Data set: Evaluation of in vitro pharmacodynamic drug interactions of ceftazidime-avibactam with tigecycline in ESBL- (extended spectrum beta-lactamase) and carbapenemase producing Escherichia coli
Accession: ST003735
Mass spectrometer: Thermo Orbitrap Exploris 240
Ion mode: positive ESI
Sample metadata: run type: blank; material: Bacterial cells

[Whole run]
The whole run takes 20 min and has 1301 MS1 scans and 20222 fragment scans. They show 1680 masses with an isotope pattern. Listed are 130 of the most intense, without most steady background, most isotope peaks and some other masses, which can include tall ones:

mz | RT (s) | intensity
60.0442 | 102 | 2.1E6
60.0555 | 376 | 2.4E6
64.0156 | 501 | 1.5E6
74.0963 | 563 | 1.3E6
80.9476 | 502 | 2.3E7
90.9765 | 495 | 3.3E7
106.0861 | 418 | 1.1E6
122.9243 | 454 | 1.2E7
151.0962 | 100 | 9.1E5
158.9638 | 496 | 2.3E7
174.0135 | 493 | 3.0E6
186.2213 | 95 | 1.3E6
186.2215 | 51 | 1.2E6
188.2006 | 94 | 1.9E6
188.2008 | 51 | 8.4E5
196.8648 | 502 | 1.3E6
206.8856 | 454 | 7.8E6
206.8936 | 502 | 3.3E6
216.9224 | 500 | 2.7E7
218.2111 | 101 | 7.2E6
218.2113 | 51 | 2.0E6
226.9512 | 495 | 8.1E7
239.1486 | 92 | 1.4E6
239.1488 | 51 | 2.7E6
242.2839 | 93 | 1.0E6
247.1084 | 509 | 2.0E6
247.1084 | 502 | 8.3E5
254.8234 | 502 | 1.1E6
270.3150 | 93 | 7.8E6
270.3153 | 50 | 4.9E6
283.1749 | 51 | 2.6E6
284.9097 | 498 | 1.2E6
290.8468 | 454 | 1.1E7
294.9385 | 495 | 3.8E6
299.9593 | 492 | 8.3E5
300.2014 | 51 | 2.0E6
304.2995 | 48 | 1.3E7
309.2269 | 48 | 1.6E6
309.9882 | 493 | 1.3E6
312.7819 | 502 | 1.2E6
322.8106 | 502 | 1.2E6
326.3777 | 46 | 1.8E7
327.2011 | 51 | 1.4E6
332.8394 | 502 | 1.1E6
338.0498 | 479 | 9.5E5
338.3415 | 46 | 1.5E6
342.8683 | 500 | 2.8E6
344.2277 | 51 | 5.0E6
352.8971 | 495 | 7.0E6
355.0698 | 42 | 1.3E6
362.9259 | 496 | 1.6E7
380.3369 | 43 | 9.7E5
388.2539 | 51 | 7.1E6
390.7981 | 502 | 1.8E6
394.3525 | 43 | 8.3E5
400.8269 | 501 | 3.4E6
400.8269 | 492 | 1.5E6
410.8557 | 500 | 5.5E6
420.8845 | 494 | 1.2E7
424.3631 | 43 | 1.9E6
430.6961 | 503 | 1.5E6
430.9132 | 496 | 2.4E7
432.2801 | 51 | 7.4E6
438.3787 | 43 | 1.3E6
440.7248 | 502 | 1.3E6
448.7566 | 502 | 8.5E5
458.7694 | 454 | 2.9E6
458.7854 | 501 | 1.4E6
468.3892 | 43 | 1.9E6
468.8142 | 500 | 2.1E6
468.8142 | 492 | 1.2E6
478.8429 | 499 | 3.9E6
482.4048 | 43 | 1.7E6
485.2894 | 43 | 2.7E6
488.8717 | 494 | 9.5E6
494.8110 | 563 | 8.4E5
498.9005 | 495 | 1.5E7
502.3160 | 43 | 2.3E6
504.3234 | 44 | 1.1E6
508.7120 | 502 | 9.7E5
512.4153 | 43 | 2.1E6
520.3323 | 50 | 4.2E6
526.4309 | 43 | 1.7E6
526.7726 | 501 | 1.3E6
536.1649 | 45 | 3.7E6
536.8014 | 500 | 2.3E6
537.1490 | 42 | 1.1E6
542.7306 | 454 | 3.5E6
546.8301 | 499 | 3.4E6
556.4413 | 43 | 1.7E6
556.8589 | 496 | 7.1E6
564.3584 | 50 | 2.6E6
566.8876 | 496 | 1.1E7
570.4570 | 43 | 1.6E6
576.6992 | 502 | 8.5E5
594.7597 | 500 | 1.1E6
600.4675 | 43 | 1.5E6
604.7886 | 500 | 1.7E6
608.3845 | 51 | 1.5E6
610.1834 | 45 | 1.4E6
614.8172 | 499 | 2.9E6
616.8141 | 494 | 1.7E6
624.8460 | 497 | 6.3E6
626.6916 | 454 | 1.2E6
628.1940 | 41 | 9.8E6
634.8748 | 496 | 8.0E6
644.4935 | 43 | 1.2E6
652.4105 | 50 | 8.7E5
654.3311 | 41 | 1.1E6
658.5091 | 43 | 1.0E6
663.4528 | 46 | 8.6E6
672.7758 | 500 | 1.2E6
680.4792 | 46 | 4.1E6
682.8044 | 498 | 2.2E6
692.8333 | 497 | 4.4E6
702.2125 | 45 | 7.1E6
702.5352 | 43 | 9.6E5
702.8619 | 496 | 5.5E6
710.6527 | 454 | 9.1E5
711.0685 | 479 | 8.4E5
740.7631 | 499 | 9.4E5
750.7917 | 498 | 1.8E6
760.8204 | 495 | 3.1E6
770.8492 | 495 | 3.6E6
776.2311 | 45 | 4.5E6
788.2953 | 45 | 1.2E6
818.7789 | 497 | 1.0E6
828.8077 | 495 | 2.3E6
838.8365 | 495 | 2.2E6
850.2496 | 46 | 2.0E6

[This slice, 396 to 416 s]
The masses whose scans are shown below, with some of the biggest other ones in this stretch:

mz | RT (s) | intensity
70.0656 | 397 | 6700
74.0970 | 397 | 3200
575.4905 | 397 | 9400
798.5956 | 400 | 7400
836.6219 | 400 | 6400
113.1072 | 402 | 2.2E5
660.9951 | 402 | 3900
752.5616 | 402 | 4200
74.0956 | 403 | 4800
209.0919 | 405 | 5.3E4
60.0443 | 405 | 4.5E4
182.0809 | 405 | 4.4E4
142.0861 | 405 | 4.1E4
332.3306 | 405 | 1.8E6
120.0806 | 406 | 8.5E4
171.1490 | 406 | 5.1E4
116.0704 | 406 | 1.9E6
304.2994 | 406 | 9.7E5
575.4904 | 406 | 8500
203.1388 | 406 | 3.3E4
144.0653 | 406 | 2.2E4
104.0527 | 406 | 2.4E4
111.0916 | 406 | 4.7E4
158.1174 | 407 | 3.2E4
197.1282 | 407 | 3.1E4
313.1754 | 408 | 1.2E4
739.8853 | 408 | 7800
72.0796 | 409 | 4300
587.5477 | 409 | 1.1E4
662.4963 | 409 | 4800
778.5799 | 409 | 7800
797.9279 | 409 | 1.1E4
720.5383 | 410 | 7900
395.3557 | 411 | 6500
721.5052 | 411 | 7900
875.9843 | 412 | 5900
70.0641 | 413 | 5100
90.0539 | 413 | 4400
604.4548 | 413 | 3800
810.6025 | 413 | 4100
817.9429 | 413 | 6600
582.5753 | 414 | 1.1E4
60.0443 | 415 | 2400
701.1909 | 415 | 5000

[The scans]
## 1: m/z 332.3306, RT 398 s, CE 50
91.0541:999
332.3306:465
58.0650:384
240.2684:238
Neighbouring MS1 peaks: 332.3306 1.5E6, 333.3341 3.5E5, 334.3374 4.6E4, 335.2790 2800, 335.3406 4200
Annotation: The ion is C23H42N+. Confidence 1.00. Class: Benzene and substituted derivatives.
Assigned peaks:
- 332.3306 C23H42N+ precursor
- 240.2684 C16H34N+ (loss of C7H8)
- 91.0541 C7H7+
- 58.0650 C3H8N+

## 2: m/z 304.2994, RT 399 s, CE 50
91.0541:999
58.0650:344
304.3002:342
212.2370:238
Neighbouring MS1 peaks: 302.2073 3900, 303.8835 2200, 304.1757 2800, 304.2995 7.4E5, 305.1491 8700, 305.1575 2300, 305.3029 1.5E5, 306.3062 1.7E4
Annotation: The ion is C21H38N+. Confidence 1.00. Class: Benzene and substituted derivatives.
Assigned peaks:
- 304.3002 C21H38N+ precursor
- 212.2370 C14H30N+ (loss of C7H8)
- 91.0541 C7H7+
- 58.0650 C3H8N+

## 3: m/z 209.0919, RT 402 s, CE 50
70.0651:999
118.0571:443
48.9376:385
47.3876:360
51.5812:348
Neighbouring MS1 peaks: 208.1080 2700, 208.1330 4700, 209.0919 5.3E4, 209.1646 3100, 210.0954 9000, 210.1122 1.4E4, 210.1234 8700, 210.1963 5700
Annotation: Best ion formula, uncertain: C10H13N2O3+. Some main peaks are unassigned, so the spectrum may be mixed.

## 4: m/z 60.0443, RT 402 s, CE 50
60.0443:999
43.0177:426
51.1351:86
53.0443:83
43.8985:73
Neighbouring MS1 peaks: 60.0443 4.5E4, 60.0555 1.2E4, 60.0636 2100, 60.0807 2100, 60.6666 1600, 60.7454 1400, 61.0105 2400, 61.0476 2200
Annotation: The ion is C2H6NO+. Confidence 1.00.
Assigned peaks:
- 60.0443 C2H6NO+ precursor
- 43.0177 C2H3O+ (loss of NH3)

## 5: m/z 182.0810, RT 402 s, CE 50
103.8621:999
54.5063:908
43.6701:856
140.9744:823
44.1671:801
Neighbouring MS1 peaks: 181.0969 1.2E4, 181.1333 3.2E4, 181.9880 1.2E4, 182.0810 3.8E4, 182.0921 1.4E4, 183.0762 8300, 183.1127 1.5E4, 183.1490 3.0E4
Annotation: The ion is C9H12NO3+. This scan alone may not settle the call. Some main peaks are unassigned, so the spectrum may be mixed. The spectrum may be mixed.

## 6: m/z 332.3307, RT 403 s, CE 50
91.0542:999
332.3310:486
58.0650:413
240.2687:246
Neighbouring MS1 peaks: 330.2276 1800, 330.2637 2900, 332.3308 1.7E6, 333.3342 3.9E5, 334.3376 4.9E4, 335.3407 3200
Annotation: The ion is C23H42N+. Confidence 1.00. Class: Benzene and substituted derivatives.
Assigned peaks:
- 332.3310 C23H42N+ precursor
- 240.2687 C16H34N+ (loss of C7H8)
- 91.0542 C7H7+
- 58.0650 C3H8N+

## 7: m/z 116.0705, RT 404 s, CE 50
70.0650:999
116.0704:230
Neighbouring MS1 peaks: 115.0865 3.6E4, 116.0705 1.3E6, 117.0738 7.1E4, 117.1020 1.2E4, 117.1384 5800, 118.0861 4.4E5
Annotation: [M+H]+ of C5H9NO2; a weak lead is Proline, O=C(O)C1CCCN1 or something close to it. Confidence 0.66. Class: Carboxylic acids and derivatives.
Assigned peaks:
- 116.0704 C5H10NO2+ precursor
- 70.0650 C4H8N+ (loss of CH2O2)
Candidates for C5H9NO2 [M+H]+, with the chance of each:
- Proline, O=C(O)C1CCCN1: 45%
- something else: 55%

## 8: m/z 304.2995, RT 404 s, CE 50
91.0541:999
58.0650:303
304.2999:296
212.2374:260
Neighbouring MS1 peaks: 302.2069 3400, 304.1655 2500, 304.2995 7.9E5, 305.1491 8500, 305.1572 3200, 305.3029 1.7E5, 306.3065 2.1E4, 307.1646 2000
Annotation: The ion is C21H38N+. Confidence 1.00. Class: Benzene and substituted derivatives.
Assigned peaks:
- 304.2999 C21H38N+ precursor
- 212.2374 C14H30N+ (loss of C7H8)
- 91.0541 C7H7+
- 58.0650 C3H8N+

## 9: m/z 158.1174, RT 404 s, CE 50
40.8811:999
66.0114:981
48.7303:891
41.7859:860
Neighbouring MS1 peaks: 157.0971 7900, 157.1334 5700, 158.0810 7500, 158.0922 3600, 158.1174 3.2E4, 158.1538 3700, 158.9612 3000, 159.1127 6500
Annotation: The ion is C8H16NO2+. This scan alone may not settle the call. Some main peaks are unassigned, so the spectrum may be mixed.

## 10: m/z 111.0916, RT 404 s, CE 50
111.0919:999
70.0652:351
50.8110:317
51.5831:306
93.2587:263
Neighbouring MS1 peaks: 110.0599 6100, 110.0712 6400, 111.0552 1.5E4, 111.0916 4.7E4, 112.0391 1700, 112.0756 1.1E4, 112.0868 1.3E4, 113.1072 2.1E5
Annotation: The ion is C6H11N2+. Another ion of the same compound would help confirm this.

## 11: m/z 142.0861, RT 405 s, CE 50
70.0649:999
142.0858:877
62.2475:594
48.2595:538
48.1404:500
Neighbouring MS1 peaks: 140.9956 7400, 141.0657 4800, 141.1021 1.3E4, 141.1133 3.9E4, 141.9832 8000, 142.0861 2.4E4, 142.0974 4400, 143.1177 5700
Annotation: The ion is C7H12NO2+. This scan alone may not settle the call.

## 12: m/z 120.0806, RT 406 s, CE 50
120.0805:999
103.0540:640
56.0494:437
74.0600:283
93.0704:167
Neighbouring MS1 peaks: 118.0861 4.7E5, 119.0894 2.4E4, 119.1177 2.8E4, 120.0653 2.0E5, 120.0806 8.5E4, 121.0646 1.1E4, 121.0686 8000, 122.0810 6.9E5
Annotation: The ion is C8H10N+. Confidence 1.00.
Assigned peaks:
- 120.0805 C8H10N+ precursor
- 103.0540 C8H7+ (loss of NH3)
- 93.0704 C7H9+ (loss of HCN)
- 56.0494 C3H6N+ (loss of C5H4)

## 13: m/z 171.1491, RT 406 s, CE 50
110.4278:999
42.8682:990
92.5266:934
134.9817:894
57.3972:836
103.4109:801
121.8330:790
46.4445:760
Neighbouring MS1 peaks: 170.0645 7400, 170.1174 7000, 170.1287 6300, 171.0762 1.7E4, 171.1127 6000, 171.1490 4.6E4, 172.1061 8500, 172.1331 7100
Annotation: The ion is C9H19N2O+. This scan alone may not settle the call. Some main peaks are unassigned, so the spectrum may be mixed.

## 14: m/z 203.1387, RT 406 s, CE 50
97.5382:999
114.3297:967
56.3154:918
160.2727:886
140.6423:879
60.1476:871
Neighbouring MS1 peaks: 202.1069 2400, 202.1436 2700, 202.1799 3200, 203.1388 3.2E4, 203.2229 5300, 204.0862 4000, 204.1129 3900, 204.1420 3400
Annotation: The ion is C9H19N2O3+. This scan alone may not settle the call. Some main peaks are unassigned, so the spectrum may be mixed.

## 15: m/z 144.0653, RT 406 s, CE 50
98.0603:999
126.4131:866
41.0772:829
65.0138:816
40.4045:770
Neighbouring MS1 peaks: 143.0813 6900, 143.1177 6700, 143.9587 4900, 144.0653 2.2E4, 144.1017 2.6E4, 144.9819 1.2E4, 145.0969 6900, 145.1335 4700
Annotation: The ion is C6H10NO3+. This scan alone may not settle the call. Some main peaks are unassigned, so the spectrum may be mixed. The spectrum may be mixed.

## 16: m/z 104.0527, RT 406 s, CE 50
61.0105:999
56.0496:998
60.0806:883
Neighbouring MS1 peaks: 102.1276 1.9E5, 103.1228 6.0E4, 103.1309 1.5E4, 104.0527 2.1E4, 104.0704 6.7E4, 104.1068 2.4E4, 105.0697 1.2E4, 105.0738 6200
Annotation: Ion C4H10NS+, likely [M+H]+ of C4H9NS; structure open. Confidence 0.96.
Assigned peaks:
- 61.0105 C2H5S+ (loss of C2H5N)
- 60.0806 C3H10N+ (loss of CS)
- 56.0496 C3H6N+ (loss of CH4S)
Candidates for C4H9NS [M+H]+, with the chance of each:
- CSCCC=N (in silico): 14%
- 1-(methylsulfanylmethyl)aziridine, CSCN1CC1: 8%
- N-(methylsulfanylmethyl)ethenamine, C=CNCSC: 7%
- something else: 71%

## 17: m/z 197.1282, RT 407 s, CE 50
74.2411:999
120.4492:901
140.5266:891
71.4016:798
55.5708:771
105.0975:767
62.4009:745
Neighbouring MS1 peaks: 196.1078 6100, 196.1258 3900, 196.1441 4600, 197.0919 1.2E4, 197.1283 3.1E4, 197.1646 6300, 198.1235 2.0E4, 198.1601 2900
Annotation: The ion is C10H17N2O2+. This scan alone may not settle the call. Some main peaks are unassigned, so the spectrum may be mixed.

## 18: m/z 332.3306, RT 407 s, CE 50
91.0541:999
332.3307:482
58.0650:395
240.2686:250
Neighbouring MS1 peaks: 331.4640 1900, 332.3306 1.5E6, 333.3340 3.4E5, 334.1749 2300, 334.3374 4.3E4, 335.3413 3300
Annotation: The ion is C23H42N+. Confidence 1.00. Class: Benzene and substituted derivatives.
Assigned peaks:
- 332.3307 C23H42N+ precursor
- 240.2686 C16H34N+ (loss of C7H8)
- 91.0541 C7H7+
- 58.0650 C3H8N+

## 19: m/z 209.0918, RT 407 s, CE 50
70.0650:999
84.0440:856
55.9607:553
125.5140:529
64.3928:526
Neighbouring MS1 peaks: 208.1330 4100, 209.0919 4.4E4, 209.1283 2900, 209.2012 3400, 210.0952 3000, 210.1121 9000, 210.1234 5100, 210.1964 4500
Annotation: Best ion formula, uncertain: C10H13N2O3+. Confidence 0.86. Class: Carboxylic acids and derivatives.
Assigned peaks:
- 84.0440 C4H6NO+ (loss of C6H7NO2)
- 70.0650 C4H8N+ (loss of C6H5NO3)

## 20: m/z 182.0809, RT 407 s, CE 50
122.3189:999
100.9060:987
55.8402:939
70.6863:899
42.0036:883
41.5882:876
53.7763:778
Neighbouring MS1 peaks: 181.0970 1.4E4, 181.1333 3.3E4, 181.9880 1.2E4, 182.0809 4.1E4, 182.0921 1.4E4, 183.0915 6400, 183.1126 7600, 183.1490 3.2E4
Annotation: The ion is C9H12NO3+. This scan alone may not settle the call. Some main peaks are unassigned, so the spectrum may be mixed.

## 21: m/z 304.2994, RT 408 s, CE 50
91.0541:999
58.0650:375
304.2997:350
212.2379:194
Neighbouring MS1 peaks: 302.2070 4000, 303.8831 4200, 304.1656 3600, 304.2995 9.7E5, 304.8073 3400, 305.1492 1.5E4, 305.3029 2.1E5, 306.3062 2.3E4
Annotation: The ion is C21H38N+. Confidence 1.00. Class: Benzene and substituted derivatives.
Assigned peaks:
- 304.2997 C21H38N+ precursor
- 212.2379 C14H30N+ (loss of C7H8)
- 91.0541 C7H7+
- 58.0650 C3H8N+

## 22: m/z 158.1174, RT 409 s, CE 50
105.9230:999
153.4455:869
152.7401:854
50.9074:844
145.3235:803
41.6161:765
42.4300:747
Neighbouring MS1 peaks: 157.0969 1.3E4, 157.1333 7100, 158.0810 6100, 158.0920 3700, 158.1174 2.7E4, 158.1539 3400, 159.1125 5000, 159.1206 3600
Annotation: The ion is C8H16NO2+. This scan alone may not settle the call. Some main peaks are unassigned, so the spectrum may be mixed.

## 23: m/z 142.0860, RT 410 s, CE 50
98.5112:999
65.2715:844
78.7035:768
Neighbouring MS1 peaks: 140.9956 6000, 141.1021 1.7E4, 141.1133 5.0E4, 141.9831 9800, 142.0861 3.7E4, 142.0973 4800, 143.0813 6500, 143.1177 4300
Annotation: The ion is C7H12NO2+. This scan alone may not settle the call. Some main peaks are unassigned, so the spectrum may be mixed.

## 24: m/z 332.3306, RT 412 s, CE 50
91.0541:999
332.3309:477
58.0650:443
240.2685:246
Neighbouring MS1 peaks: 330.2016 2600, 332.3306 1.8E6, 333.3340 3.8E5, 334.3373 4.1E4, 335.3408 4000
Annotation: The ion is C23H42N+. Confidence 1.00. Class: Benzene and substituted derivatives.
Assigned peaks:
- 332.3309 C23H42N+ precursor
- 240.2685 C16H34N+ (loss of C7H8)
- 91.0541 C7H7+
- 58.0650 C3H8N+

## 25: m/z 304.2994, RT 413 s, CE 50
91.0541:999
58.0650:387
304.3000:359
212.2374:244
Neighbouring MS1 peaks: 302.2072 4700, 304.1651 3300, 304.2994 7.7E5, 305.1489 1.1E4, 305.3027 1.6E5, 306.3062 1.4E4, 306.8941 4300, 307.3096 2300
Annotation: [M]+ of C21H38N: Benzododecinium, CCCCCCCCCCCC[N+](C)(C)Cc1ccccc1, or an isomer much like it. Confidence 0.97. Class: Benzene and substituted derivatives.
Assigned peaks:
- 304.3000 C21H38N+ precursor
- 212.2374 C14H30N+ (loss of C7H8)
- 91.0541 C7H7+
- 58.0650 C3H8N+

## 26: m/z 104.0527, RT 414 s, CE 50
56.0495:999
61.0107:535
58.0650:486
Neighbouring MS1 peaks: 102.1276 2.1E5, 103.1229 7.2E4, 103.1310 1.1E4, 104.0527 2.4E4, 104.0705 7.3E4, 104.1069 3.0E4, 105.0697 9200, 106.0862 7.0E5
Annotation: Ion C4H10NS+, likely [M+H]+ of C4H9NS; structure open. Confidence 0.92.
Assigned peaks:
- 61.0107 C2H5S+ (loss of C2H5N)
- 58.0650 C3H8N+ (loss of CH2S)
- 56.0495 C3H6N+ (loss of CH4S)
Candidates for C4H9NS [M+H]+, with the chance of each:
- CSCCC=N (in silico): 17%
- 1-(methylsulfanylmethyl)aziridine, CSCN1CC1: 10%
- N-(methylsulfanylmethyl)ethenamine, C=CNCSC: 5%
- something else: 68%

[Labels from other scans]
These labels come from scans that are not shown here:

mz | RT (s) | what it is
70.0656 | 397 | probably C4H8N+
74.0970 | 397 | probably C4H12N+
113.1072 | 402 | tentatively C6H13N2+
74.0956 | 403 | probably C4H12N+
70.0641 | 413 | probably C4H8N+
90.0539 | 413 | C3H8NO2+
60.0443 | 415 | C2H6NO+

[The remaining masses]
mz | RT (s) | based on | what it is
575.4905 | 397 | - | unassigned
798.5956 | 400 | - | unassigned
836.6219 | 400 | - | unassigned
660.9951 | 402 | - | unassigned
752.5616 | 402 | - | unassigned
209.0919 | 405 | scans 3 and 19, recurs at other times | tentatively C10H13N2O3+ (the spectrum may be mixed) (perhaps background, or a peak's tail)
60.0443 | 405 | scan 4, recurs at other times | C2H6NO+ (perhaps background, or a peak's tail)
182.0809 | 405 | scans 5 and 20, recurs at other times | probably C9H12NO3+ (the spectrum may be mixed) (perhaps background, or a peak's tail)
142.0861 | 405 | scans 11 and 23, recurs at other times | probably C7H12NO2+ (perhaps background, or a peak's tail)
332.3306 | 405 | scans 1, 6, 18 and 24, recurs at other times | C23H42N+ (perhaps background, or a peak's tail)
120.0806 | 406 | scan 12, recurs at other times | C8H10N+ (perhaps background, or a peak's tail)
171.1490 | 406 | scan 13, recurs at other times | probably C9H19N2O+ (the spectrum may be mixed) (perhaps background, or a peak's tail)
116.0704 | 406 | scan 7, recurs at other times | tentatively Proline or an isomer, C5H9NO2 [M+H]+ (perhaps background, or a peak's tail)
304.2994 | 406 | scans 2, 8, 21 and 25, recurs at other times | Benzododecinium or an isomer, C21H38N [M]+, usually a lab contaminant (perhaps background, or a peak's tail)
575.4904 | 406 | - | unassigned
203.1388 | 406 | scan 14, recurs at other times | probably C9H19N2O3+ (the spectrum may be mixed) (perhaps background, or a peak's tail)
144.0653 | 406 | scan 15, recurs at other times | probably C6H10NO3+ (the spectrum may be mixed) (perhaps background, or a peak's tail)
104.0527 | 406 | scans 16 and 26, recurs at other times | probably C4H9NS [M+H]+ (perhaps background, or a peak's tail)
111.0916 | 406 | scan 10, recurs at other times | probably C6H11N2+ (perhaps background, or a peak's tail)
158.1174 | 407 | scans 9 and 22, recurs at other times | probably C8H16NO2+ (the spectrum may be mixed) (perhaps background, or a peak's tail)
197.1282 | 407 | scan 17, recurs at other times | probably C10H17N2O2+ (the spectrum may be mixed) (perhaps background, or a peak's tail)
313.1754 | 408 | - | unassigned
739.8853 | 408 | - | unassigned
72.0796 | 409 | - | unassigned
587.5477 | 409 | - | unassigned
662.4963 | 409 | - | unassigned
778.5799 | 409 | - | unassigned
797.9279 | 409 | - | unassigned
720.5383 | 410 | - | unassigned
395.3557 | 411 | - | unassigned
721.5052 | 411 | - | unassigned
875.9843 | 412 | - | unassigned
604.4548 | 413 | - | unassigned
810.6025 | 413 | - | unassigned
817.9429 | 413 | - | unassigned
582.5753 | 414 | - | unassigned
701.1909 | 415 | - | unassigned